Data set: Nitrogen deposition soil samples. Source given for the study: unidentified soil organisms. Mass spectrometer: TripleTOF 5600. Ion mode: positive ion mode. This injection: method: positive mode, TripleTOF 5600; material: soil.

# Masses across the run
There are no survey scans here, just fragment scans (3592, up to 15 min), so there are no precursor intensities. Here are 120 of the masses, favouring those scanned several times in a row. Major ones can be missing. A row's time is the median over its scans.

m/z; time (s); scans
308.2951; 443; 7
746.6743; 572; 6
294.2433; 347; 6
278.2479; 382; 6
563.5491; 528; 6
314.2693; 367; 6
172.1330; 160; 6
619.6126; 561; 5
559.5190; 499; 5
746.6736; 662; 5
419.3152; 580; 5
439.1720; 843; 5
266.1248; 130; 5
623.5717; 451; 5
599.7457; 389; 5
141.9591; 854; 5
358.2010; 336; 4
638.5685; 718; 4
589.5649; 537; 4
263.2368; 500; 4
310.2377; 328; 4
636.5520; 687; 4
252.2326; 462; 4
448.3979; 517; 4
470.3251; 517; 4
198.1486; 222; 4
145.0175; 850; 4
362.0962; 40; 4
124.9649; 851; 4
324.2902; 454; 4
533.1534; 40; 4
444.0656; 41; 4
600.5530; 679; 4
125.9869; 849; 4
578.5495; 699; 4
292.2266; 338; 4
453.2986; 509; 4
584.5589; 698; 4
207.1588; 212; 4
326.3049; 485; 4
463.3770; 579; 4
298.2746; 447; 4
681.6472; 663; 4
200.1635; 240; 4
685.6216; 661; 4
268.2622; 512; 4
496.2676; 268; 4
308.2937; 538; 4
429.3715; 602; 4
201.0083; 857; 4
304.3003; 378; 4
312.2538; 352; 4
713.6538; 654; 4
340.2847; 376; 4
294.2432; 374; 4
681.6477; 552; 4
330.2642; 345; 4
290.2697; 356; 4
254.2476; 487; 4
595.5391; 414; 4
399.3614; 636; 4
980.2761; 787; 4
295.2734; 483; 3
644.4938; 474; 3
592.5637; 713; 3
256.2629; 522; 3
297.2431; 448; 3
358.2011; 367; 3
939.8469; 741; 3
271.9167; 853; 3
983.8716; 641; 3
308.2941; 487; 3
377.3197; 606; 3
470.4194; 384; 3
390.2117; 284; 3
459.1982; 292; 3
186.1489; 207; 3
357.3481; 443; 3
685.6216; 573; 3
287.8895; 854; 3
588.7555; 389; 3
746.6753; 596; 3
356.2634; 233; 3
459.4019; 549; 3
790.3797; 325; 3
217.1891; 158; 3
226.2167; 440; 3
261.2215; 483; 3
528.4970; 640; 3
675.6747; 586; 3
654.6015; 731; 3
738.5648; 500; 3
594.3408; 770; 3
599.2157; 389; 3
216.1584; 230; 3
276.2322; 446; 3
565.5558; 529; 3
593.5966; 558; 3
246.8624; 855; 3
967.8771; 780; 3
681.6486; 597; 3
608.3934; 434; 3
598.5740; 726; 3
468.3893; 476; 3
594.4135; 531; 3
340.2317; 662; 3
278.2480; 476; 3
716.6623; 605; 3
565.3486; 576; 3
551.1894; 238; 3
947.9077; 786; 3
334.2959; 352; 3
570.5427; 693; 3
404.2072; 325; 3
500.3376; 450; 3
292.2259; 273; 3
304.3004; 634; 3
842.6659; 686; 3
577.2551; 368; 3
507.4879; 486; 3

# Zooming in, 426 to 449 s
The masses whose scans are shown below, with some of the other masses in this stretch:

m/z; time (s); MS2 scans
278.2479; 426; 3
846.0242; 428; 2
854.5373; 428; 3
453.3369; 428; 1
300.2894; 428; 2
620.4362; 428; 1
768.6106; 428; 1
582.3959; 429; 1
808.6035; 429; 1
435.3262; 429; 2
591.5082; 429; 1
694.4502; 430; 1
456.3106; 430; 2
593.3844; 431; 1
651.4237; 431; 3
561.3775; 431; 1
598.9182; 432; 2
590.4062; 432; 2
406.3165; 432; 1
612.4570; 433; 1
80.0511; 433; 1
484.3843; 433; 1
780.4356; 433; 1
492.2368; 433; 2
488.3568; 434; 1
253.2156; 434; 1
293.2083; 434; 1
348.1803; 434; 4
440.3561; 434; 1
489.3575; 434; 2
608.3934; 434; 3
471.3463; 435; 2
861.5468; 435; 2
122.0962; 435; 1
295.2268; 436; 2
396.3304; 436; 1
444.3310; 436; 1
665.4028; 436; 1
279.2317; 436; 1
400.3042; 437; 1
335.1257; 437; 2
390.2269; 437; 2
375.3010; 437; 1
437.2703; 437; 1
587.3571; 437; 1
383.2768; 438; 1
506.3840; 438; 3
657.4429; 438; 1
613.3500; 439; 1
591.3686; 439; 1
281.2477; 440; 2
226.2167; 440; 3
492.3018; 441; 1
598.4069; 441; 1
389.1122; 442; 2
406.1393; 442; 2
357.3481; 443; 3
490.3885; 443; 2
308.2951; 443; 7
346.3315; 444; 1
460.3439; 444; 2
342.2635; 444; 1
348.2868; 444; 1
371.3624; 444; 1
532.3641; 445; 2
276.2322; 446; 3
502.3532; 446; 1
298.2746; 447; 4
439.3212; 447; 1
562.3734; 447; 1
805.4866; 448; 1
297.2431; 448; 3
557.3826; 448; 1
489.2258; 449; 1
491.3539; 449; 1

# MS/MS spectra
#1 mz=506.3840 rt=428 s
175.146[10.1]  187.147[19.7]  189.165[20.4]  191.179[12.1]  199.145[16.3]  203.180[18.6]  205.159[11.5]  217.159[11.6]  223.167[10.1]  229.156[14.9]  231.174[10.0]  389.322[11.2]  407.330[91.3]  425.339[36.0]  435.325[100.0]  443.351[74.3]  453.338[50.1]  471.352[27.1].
C30H52NO5+; most likely C30H48O5 as [M+NH4]+. No structure assigned.
Peaks:
- 187.147 = C14H19+
- 189.165 = C14H21+
- 191.179 = C14H23+
- 203.180 = C15H23+
- 205.159 = C14H21O+
- 217.159 = C15H21O+
- 223.167 = C14H23O2+
- 231.174 = C16H23O+
- 389.322 = C29H41+
- 407.330 = C29H43O+
- 425.339 = C29H45O2+
- 435.325 = C30H43O2+
- 443.351 = C29H47O3+ (CH5NO2 lost)
- 453.338 = C30H45O3+ (2 H2O + NH3 lost)

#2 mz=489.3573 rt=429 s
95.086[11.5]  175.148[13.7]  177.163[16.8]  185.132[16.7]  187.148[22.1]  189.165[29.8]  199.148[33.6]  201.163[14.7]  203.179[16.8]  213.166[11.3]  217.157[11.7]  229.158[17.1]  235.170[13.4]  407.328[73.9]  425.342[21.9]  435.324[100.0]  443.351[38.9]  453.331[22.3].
Elutes with scan 1, and together they fit one molecule, C30H48O5, as [M+NH4]+ there and [M+H]+ here. The ion is then C30H49O5+.
Peaks:
- 95.086 = C7H11+
- 175.148 = C13H19+
- 185.132 = C14H17+
- 187.148 = C14H19+
- 189.165 = C14H21+
- 199.148 = C15H19+
- 201.163 = C15H21+
- 203.179 = C15H23+
- 217.157 = C15H21O+
- 229.158 = C16H21O+
- 407.328 = C29H43O+
- 425.342 = C29H45O2+ (CH2O2 + H2O lost)
- 435.324 = C30H43O2+ (3 H2O lost)

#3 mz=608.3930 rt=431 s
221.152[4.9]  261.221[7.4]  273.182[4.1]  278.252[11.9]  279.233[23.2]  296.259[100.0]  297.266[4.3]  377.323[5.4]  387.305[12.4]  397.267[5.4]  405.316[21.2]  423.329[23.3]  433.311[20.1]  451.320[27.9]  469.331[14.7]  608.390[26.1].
Tentative composition C37H54NO6+.
Peaks:
- 221.152 = C14H21O2+
- 261.221 = C18H29O+
- 279.233 = C18H31O2+
- 296.259 = C18H34NO2+
- 387.305 = C29H39+
- 405.316 = C29H41O+
- 423.329 = C29H43O2+ (C8H11NO4 lost)
- 433.311 = C30H41O2+ (C7H13NO4 lost)
- 451.320 = C30H43O3+ (C7H11NO3 lost)
- 469.331 = C30H45O4+ (C7H9NO2 lost)
- 608.390 = precursor

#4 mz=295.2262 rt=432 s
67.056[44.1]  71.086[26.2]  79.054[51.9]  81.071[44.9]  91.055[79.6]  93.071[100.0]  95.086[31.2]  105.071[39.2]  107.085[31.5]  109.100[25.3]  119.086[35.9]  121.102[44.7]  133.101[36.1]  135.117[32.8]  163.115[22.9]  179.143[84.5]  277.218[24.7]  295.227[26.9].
The ion is C18H31O3+.
Peaks:
- 67.056 = C5H7+
- 71.086 = C5H11+
- 79.054 = C6H7+
- 91.055 = C7H7+
- 93.071 = C7H9+
- 95.086 = C7H11+
- 107.085 = C8H11+ (C10H20O3 lost)
- 109.100 = C8H13+ (C10H18O3 lost)
- 119.086 = C9H11+ (C9H20O3 lost)
- 121.102 = C9H13+ (C9H18O3 lost)
- 133.101 = C10H13+ (C8H18O3 lost)
- 135.117 = C10H15+ (C8H16O3 lost)
- 179.143 = C12H19O+ (C6H12O2 lost)
- 277.218 = C18H29O2+ (H2O lost)
- 295.227 = precursor

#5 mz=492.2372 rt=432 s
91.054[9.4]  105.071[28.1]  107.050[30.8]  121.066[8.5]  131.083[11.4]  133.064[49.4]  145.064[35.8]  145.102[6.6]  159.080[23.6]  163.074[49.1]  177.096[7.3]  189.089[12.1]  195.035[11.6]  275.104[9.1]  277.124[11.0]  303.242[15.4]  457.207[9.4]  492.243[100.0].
C29H34NO6+; most likely C29H30O6 as [M+NH4]+. No structure assigned.
Peaks:
- 91.054 = C7H7+
- 105.071 = C8H9+
- 107.050 = C7H7O+
- 121.066 = C8H9O+
- 133.064 = C9H9O+
- 145.064 = C10H9O+
- 145.102 = C11H13+
- 159.080 = C11H11O+
- 163.074 = C10H11O2+
- 277.124 = C19H17O2+
- 492.243 = precursor
Structure candidates for C29H30O6 [M+NH4]+, most likely first:
- c1ccc(OCC2CO2)c(Cc2cccc(Cc3ccccc3OCC3CO3)c2OCC2CO2)c1 (0.09)
- CC(c1ccc(OCC2CO2)cc1)(c1ccc(OCC2CO2)cc1)c1ccc(OCC2CO2)cc1 (0.06)
- c1cc(OCC2CO2)ccc1Cc1ccc(Cc2ccc(OCC3CO3)cc2)c(OCC2CO2)c1 (0.04)
- other (0.81)

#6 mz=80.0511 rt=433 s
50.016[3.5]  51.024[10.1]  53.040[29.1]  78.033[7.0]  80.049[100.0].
The ion is C5H6N+. Class: Pyridines and derivatives.
Peaks:
- 51.024 = C4H3+ (CH3N lost)
- 53.040 = C4H5+ (HCN lost)
- 80.049 = precursor

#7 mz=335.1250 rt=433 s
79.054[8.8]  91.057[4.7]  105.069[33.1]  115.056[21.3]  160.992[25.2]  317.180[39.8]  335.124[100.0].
The ion is C19H20NaO4+. Another ion of the same compound would help confirm this.

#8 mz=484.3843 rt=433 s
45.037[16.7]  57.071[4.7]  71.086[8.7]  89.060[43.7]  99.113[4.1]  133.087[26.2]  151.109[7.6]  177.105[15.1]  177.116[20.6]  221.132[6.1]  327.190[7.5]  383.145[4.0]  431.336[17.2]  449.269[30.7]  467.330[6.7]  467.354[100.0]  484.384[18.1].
The ion is C24H54NO8+. Class: Organooxygen compounds.
Peaks:
- 57.071 = C4H9+
- 71.086 = C5H11+
- 89.060 = C4H9O2+
- 133.087 = C6H13O3+
- 431.336 = C24H47O6+ (2 H2O + NH3 lost)
- 467.354 = C24H51O8+ (NH3 lost)
- 484.384 = precursor

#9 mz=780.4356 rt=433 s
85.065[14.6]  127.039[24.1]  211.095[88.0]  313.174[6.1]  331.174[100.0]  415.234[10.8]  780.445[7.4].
C37H66NO16+; most likely C37H62O16 as [M+NH4]+. No structure assigned. Class: Saccharolipids.
Peaks:
- 85.065 = C5H9O+
- 127.039 = C6H7O3+
- 211.095 = C11H15O4+
- 331.174 = C16H27O7+
- 415.234 = C21H35O8+
- 780.445 = precursor
Structure candidates for C37H62O16 [M+NH4]+, most likely first:
- CC(C)CC(=O)OC1C(CO)OC(OC2(CO)OC(CO)C(OC(=O)CC(C)C)C2OC(=O)CC(C)C)C(OC(=O)CC(C)C)C1OC(=O)CC(C)C (0.28)
- CC(C)CC(=O)OCC1OC(COC(=O)CC(C)C)(OC2OC(CO)C(OC(=O)CC(C)C)C(OC(=O)CC(C)C)C2OC(=O)CC(C)C)C(O)C1O (0.09)
- CC(C)CC(=O)OCC1OC(CO)(OC2OC(CO)C(OC(=O)CC(C)C)C(O)C2OC(=O)CC(C)C)C(OC(=O)CC(C)C)C1OC(=O)CC(C)C (0.05)
- CC(C)CC(=O)OCC1OC(OC2(CO)OC(COC(=O)CC(C)C)C(OC(=O)CC(C)C)C2OC(=O)CC(C)C)C(OC(=O)CC(C)C)C(O)C1O (0.04)
- other (0.54)

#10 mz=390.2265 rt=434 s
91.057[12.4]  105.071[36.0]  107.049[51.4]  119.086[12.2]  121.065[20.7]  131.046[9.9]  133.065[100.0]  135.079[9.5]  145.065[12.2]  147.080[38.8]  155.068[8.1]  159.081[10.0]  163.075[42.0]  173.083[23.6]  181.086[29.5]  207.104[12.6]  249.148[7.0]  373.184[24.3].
The ion is C22H32NO5+.
Peaks:
- 105.071 = C8H9+
- 107.049 = C7H7O+
- 119.086 = C9H11+
- 121.065 = C8H9O+
- 133.065 = C9H9O+
- 145.065 = C10H9O+
- 147.080 = C10H11O+
- 159.081 = C11H11O+
- 163.075 = C10H11O2+
- 181.086 = C10H13O3+
- 249.148 = C15H21O3+ (C7H11NO2 lost)

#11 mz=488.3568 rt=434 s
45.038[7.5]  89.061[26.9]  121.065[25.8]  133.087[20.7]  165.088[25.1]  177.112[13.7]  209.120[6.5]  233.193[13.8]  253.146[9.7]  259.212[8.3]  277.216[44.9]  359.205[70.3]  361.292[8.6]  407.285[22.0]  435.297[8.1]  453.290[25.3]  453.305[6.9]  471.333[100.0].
Tentative composition C26H50NO7+.
Peaks:
- 121.065 = C8H9O+
- 359.205 = C18H31O7+ (C8H19N lost)
- 361.292 = C20H41O5+ (C6H9NO2 lost)
- 471.333 = C26H47O7+ (NH3 lost)

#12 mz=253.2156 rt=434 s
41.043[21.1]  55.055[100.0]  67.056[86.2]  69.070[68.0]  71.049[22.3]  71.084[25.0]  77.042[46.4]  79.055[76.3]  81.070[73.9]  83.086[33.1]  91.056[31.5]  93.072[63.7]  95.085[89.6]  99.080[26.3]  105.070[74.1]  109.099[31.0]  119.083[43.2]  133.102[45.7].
The ion is C16H29O2+.
Peaks:
- 55.055 = C4H7+ (C12H22O2 lost)
- 69.070 = C5H9+ (C11H20O2 lost)
- 71.049 = C4H7O+ (C12H22O lost)
- 71.084 = C5H11+ (C11H18O2 lost)
- 79.055 = C6H7+ (C10H22O2 lost)
- 81.070 = C6H9+ (C10H20O2 lost)
- 83.086 = C6H11+ (C10H18O2 lost)
- 95.085 = C7H11+ (C9H18O2 lost)
- 99.080 = C6H11O+ (C10H18O lost)
- 105.070 = C8H9+
- 133.102 = C10H13+

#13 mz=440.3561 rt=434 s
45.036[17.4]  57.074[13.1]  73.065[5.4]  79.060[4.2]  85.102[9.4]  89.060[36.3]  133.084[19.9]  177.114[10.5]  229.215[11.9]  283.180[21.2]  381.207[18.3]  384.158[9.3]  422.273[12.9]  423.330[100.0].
[M+NH4]+ of C22H46O7; a weak lead is CCCCCCCCCCOCCOCCOCCOCCOCCOCCO or something close to it. Class: Organooxygen compounds.
Peaks:
- 73.065 = C4H9O+
- 85.102 = C6H13+
- 89.060 = C4H9O2+
- 133.084 = C6H13O3+
- 229.215 = C14H29O2+
- 423.330 = C22H47O7+ (NH3 lost)

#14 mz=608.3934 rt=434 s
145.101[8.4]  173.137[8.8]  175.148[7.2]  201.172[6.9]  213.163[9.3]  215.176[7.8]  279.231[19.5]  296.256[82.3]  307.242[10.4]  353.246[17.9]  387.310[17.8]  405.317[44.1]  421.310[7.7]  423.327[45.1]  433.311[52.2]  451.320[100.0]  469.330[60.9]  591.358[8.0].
The ion is C37H54NO6+.
Peaks:
- 145.101 = C11H13+
- 175.148 = C13H19+
- 213.163 = C16H21+
- 279.231 = C18H31O2+
- 296.256 = C18H34NO2+
- 307.242 = C23H31+
- 353.246 = C24H33O2+
- 387.310 = C22H43O5+
- 405.317 = C29H41O+
- 421.310 = C29H41O2+ (C8H13NO4 lost)
- 423.327 = C29H43O2+ (C8H11NO4 lost)
- 433.311 = C30H41O2+ (C7H13NO4 lost)
- 451.320 = C30H43O3+ (C7H11NO3 lost)
- 469.330 = C30H45O4+ (C7H9NO2 lost)

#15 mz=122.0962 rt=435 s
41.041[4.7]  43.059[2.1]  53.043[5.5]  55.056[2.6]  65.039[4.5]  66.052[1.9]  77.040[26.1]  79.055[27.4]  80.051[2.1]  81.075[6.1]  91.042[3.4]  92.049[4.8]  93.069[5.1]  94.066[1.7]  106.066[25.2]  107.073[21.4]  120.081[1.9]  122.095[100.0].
C8H12N+; most likely C8H11N as [M+H]+. No structure assigned.
Peaks:
- 55.056 = C4H7+ (C4H5N lost)
- 65.039 = C5H5+ (C3H7N lost)
- 77.040 = C6H5+ (C2H7N lost)
- 79.055 = C6H7+ (C2H5N lost)
- 80.051 = C5H6N+ (C3H6 lost)
- 92.049 = C6H6N+ (C2H6 lost)
- 93.069 = C7H9+ (CH3N lost)
- 94.066 = C6H8N+ (C2H4 lost)
- 106.066 = C7H8N+ (CH4 lost)
- 122.095 = precursor
Structure candidates for C8H11N [M+H]+, most likely first:
- 2,4,6-Trimethylpyridine, Cc1cc(C)nc(C)c1 (0.10)
- 3,5-Xylidine, Cc1cc(C)cc(N)c1 (0.04)
- 2,3-Xylidine, Cc1cccc(N)c1C (0.03)
- 2,4-Dimethylaniline, Cc1ccc(N)c(C)c1 (0.03)
- other (0.80)

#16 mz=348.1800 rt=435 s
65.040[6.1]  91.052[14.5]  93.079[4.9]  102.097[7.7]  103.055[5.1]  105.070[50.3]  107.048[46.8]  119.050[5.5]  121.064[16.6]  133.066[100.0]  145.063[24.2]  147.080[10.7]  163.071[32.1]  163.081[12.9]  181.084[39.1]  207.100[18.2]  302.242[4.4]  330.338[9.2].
C19H26NO5+; most likely C19H22O5 as [M+NH4]+. No structure assigned.
Peaks:
- 65.040 = C5H5+
- 103.055 = C8H7+
- 105.070 = C8H9+
- 107.048 = C7H7O+
- 119.050 = C8H7O+
- 121.064 = C8H9O+
- 133.066 = C9H9O+
- 147.080 = C10H11O+
- 207.100 = C12H15O3+ (C7H11NO2 lost)
Structure candidates for C19H22O5 [M+NH4]+, most likely first:
- OCC(O)COc1ccc(Cc2ccc(OCC3CO3)cc2)cc1 (0.09)
- OCC(O)COc1ccccc1Cc1ccccc1OCC1CO1 (0.06)
- OCC(O)COc1ccccc1Cc1ccc(OCC2CO2)cc1 (0.05)
- other (0.80)

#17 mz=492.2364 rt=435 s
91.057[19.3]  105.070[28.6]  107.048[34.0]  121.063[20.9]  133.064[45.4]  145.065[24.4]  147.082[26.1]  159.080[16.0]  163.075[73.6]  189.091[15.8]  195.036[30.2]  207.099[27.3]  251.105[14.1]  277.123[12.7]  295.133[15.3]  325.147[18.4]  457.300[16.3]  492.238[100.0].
The ion is C29H34NO6+.
Peaks:
- 105.070 = C8H9+
- 107.048 = C7H7O+
- 133.064 = C9H9O+
- 145.065 = C10H9O+
- 147.082 = C10H11O+
- 159.080 = C11H11O+
- 163.075 = C10H11O2+
- 189.091 = C12H13O2+
- 251.105 = C17H15O2+
- 277.123 = C19H17O2+
- 295.133 = C19H19O3+ (C10H15NO3 lost)
- 492.238 = precursor

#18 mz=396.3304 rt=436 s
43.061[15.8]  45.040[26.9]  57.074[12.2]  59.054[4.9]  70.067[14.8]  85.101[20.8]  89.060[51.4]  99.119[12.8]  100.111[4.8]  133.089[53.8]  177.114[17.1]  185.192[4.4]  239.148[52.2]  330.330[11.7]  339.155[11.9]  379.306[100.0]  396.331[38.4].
The ion is C20H46NO6+. Class: Organooxygen compounds.
Peaks:
- 85.101 = C6H13+
- 89.060 = C4H9O2+
- 177.114 = C8H17O4+
- 239.148 = C10H23O6+ (C10H23N lost)
- 379.306 = C20H43O6+ (NH3 lost)
- 396.331 = precursor

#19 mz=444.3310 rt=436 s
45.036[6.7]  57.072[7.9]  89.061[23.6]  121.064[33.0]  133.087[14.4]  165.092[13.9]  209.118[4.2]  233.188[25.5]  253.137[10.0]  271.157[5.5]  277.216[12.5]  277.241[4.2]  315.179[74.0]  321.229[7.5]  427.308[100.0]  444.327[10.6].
[M+NH4]+ of C24H42O6, probably CC(C)(C)CC(C)(C)c1ccc(OCCOCCOCCOCCOCCO)cc1. Class: Benzene and substituted derivatives.
Peaks:
- 121.064 = C8H9O+
- 165.092 = C10H13O2+
- 209.118 = C12H17O3+
- 233.188 = C16H25O+ (piece *CCOc1ccc(C(C)(C)CC(C)(C)C)cc1)
- 315.179 = C16H27O6+ (piece *c1ccc(OCCOCCOCCOCCOCCO)cc1)
- 321.229 = C16H33O6+ (C8H13N lost)
- 427.308 = C24H43O6+ (NH3 lost)
Structure candidates for C24H42O6 [M+NH4]+, most likely first:
- CC(C)(C)CC(C)(C)c1ccc(OCCOCCOCCOCCOCCO)cc1 (0.72)
- CCCCCC(C)(C)c1ccc(OCCOCCOCCOCCOCCO)cc1 (0.05)
- other (0.23)

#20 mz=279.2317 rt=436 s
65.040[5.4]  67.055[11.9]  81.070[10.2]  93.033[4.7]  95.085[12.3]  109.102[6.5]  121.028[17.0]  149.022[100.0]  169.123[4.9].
The ion is C18H31O2+. Some main peaks are unassigned, so the spectrum may be mixed.

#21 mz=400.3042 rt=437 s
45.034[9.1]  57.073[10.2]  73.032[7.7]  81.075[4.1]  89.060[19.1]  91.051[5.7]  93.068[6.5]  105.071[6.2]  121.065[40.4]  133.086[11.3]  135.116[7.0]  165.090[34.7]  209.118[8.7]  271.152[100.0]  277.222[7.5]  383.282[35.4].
[M+NH4]+ of C22H38O5; best candidate, uncertain: Triton X-45(n=4), CC(C)(C)CC(C)(C)c1ccc(OCCOCCOCCOCCO)cc1. Class: Benzene and substituted derivatives.
Peaks:
- 45.034 = C2H5O+
- 105.071 = C8H9+
- 121.065 = C8H9O+
- 135.116 = C10H15+
- 165.090 = C10H13O2+
- 209.118 = C12H17O3+
- 271.152 = C14H23O5+ (C8H19N lost)
- 383.282 = C22H39O5+ (NH3 lost)
Structure candidates for C22H38O5 [M+NH4]+, most likely first:
- Triton X-45(n=4), CC(C)(C)CC(C)(C)c1ccc(OCCOCCOCCOCCO)cc1 (0.67)
- CCCCCC(C)(C)c1ccc(OCCOCCOCCOCCO)cc1 (0.03)
- other (0.30)

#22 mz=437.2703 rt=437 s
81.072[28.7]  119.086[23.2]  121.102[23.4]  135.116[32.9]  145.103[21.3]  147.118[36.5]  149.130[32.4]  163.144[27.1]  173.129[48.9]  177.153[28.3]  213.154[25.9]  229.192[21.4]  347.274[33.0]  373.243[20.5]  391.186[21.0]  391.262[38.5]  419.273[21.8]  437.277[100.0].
Small ions: 147.118 C11H15+, 121.102 C9H13+, 119.086 C9H11+.

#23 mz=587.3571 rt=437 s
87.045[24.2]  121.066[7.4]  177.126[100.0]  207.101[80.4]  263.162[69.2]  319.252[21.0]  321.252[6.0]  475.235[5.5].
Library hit: Cc1cc(CCC(=O)OCCOCCOCCOC(=O)CCc2cc(C)c(O)c(C(C)(C)C)c2)cc(C(C)(C)C)c1O; C34H50O8; [M+H]+.
Peaks:
- 87.045 = C4H7O2+
- 121.066 = C8H9O+
- 177.126 = C12H17O+ (piece *Cc1cc(C)c(O)c(C(C)(C)C)c1)
- 207.101 = C12H15O3+
- 263.162 = C16H23O3+ (piece *CCOC(=O)CCc1cc(C)c(O)c(C(C)(C)C)c1)

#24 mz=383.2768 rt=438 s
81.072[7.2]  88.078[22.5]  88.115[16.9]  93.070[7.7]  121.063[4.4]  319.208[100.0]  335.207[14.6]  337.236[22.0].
Appears at about the same time as scan 21, and the two masses fit one molecule, C22H38O5, as [M+NH4]+ there and [M+H]+ here. The ion is then C22H39O5+.

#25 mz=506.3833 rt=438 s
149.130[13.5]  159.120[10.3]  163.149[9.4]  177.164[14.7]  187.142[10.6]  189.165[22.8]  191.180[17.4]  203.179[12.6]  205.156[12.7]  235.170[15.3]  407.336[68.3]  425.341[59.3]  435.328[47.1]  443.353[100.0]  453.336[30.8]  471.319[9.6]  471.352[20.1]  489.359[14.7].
The ion is C30H52NO5+.
Peaks:
- 163.149 = C12H19+
- 177.164 = C13H21+
- 189.165 = C14H21+
- 191.180 = C14H23+
- 203.179 = C15H23+
- 235.170 = C15H23O2+
- 425.341 = C29H45O2+
- 435.328 = C30H43O2+
- 443.353 = C29H47O3+ (CH5NO2 lost)
- 453.336 = C30H45O3+ (2 H2O + NH3 lost)
- 489.359 = C30H49O5+ (NH3 lost)

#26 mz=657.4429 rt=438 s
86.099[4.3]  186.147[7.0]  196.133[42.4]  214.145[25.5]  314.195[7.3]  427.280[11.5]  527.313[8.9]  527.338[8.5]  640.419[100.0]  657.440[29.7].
[M+NH4]+ of Enniatin B (C33H57N3O9); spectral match. CC(C)C1OC(=O)C(C(C)C)N(C)C(=O)C(C(C)C)OC(=O)C(C(C)C)N(C)C(=O)C(C(C)C)OC(=O)C(C(C)C)N(C)C1=O. (Organic acids and derivatives > Peptidomimetics).
Peaks:
- 196.133 = C11H18NO2+
- 214.145 = C11H20NO3+
- 640.419 = C33H58N3O9+ (NH3 lost)
- 657.440 = precursor

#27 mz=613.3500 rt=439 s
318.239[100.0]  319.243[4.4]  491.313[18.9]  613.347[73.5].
C37H50NaO6+; most likely C37H50O6 as [M+Na]+. No structure assigned. Another ion of the same compound would help confirm this.

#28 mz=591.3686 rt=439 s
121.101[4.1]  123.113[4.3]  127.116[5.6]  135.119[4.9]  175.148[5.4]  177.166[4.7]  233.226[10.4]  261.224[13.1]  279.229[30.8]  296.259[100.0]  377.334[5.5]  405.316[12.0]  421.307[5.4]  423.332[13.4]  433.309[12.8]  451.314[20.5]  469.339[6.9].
Elutes with scan 27, and together they fit one molecule, C37H50O6, as [M+Na]+ there and [M+H]+ here. That would make the ion C37H51O6+.

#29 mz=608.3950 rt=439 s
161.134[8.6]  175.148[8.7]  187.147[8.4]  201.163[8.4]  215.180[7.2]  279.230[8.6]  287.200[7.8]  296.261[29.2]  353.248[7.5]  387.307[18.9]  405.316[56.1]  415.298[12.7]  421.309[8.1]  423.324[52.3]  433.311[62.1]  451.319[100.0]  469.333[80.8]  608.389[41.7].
Comes out with scan 27, and together they fit one molecule, C37H50O6, as [M+Na]+ there and [M+NH4]+ here. The ion is then C37H54NO6+.
Peaks:
- 161.134 = C12H17+
- 175.148 = C13H19+
- 187.147 = C14H19+
- 201.163 = C15H21+
- 215.180 = C16H23+
- 279.230 = C18H31O2+
- 287.200 = C19H27O2+
- 296.261 = C18H34NO2+
- 353.248 = C24H33O2+
- 405.316 = C29H41O+
- 415.298 = C30H39O+ (C7H15NO5 lost)
- 421.309 = C29H41O2+ (C8H13NO4 lost)
- 423.324 = C29H43O2+ (C8H11NO4 lost)
- 433.311 = C30H41O2+ (C7H13NO4 lost)
- 451.319 = C30H43O3+ (C7H11NO3 lost)
- 469.333 = C30H45O4+ (C7H9NO2 lost)
- 608.389 = precursor

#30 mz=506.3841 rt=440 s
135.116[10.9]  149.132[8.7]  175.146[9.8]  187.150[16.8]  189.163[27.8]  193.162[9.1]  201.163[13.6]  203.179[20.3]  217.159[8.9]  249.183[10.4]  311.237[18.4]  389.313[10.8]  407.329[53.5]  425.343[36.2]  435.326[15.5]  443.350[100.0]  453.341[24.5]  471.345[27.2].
The ion is C30H52NO5+.
Peaks:
- 135.116 = C10H15+
- 149.132 = C11H17+
- 187.150 = C14H19+
- 189.163 = C14H21+
- 201.163 = C15H21+
- 203.179 = C15H23+
- 217.159 = C15H21O+
- 249.183 = C16H25O2+
- 407.329 = C29H43O+
- 425.343 = C29H45O2+
- 435.326 = C30H43O2+
- 443.350 = C29H47O3+ (CH5NO2 lost)
- 471.345 = C30H47O4+ (H2O + NH3 lost)

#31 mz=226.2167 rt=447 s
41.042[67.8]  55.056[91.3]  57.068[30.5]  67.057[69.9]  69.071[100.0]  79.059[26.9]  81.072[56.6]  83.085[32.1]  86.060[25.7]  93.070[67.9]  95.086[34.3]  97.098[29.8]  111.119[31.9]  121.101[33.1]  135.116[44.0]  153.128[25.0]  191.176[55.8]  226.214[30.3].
C14H28NO+; most likely C14H27NO as [M+H]+. No structure assigned. A better scan would help confirm this.
Peaks:
- 55.056 = C4H7+ (C10H21NO lost)
- 69.071 = C5H9+ (C9H19NO lost)
- 83.085 = C6H11+ (C8H17NO lost)
- 86.060 = C4H8NO+ (C10H20 lost)
- 93.070 = C7H9+
- 95.086 = C7H11+ (C7H17NO lost)
- 121.101 = C9H13+
- 153.128 = C10H17O+ (C4H11N lost)

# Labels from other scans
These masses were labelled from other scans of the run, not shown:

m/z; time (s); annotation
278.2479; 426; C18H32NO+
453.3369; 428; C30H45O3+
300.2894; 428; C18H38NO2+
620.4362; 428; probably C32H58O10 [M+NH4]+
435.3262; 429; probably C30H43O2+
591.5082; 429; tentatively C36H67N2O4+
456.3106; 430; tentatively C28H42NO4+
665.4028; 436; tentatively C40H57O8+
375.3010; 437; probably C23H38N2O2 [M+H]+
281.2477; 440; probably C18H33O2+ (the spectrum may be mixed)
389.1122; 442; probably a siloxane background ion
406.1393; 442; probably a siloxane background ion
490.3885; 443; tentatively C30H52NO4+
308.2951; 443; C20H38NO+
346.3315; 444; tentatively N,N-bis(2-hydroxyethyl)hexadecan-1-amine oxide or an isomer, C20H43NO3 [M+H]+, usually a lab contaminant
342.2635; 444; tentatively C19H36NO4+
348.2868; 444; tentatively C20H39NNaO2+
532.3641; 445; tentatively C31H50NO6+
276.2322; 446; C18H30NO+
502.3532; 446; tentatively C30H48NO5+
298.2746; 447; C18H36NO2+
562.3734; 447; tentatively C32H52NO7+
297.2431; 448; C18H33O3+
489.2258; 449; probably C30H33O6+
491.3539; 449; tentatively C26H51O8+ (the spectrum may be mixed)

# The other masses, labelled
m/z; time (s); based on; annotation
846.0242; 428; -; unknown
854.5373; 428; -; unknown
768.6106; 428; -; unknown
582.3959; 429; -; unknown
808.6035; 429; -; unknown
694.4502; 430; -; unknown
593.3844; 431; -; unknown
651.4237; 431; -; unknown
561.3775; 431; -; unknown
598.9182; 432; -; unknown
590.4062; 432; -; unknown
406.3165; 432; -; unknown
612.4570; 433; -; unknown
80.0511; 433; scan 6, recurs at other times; C5H6N+ (perhaps background, or a peak's tail)
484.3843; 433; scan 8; C24H54NO8+
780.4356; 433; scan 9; probably C37H62O16 [M+NH4]+
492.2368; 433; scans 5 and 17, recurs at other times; probably C29H30O6 [M+NH4]+ (perhaps background, or a peak's tail)
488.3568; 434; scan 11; tentatively C26H50NO7+
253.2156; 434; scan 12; C16H29O2+
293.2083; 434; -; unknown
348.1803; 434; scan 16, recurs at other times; probably C19H22O5 [M+NH4]+ (perhaps background, or a peak's tail)
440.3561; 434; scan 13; tentatively CCCCCCCCCCOCCOCCOCCOCCOCCOCCO or an isomer, C22H46O7 [M+NH4]+, usually a lab contaminant
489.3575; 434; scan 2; probably C30H48O5 [M+H]+
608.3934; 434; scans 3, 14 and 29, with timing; probably [M+NH4]+ of the molecule that gives 613.3500 (C37H50O6)
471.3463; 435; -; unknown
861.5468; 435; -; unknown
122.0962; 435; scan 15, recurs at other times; probably C8H11N [M+H]+ (perhaps background, or a peak's tail)
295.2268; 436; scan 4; C18H31O3+
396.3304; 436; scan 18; C20H46NO6+
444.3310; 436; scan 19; likely CC(C)(C)CC(C)(C)c1ccc(OCCOCCOCCOCCOCCO)cc1, C24H42O6 [M+NH4]+, usually a lab contaminant
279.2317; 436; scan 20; probably C18H31O2+ (the spectrum may be mixed)
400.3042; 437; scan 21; tentatively Triton X-45(n=4), C22H38O5 [M+NH4]+, usually a lab contaminant
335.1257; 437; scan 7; probably C19H20NaO4+
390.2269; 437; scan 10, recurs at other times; C22H32NO5+ (perhaps background, or a peak's tail)
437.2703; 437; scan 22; unknown
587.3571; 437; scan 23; putatively Cc1cc(CCC(=O)OCCOCCOCCOC(=O)CCc2cc(C)c(O)c(C(C)(C)C)c2)cc(C(C)(C)C)c1O, C34H50O8 [M+H]+, usually a lab contaminant
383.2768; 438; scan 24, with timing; probably [M+H]+ of the molecule that gives 400.3042 (tentatively Triton X-45(n=4)), usually a lab contaminant
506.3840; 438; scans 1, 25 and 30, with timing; probably [M+NH4]+ of the molecule that gives 489.3575 (C30H48O5)
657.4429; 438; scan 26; putatively Enniatin B, C33H57N3O9 [M+NH4]+
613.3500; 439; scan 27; probably C37H50O6 [M+Na]+
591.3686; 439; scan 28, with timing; probably [M+H]+ of the molecule that gives 613.3500 (C37H50O6)
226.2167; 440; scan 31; probably C14H27NO [M+H]+
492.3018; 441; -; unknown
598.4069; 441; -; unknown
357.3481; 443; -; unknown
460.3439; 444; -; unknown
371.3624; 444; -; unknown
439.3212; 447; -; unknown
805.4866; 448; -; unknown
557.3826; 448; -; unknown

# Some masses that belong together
- At 434 s, 2 masses probably come from one molecule, C30H48O5: 489.3575 [M+H]+ and 506.3840 [M+NH4]+.
- At 437 s, 2 masses probably come from one molecule, tentatively Triton X-45(n=4) (C22H38O5), usually a lab contaminant: 400.3042 [M+NH4]+ and 383.2768 [M+H]+.
- At 439 s, 3 masses probably come from one molecule, C37H50O6: 613.3500 [M+Na]+, 591.3686 [M+H]+ and 608.3934 [M+NH4]+.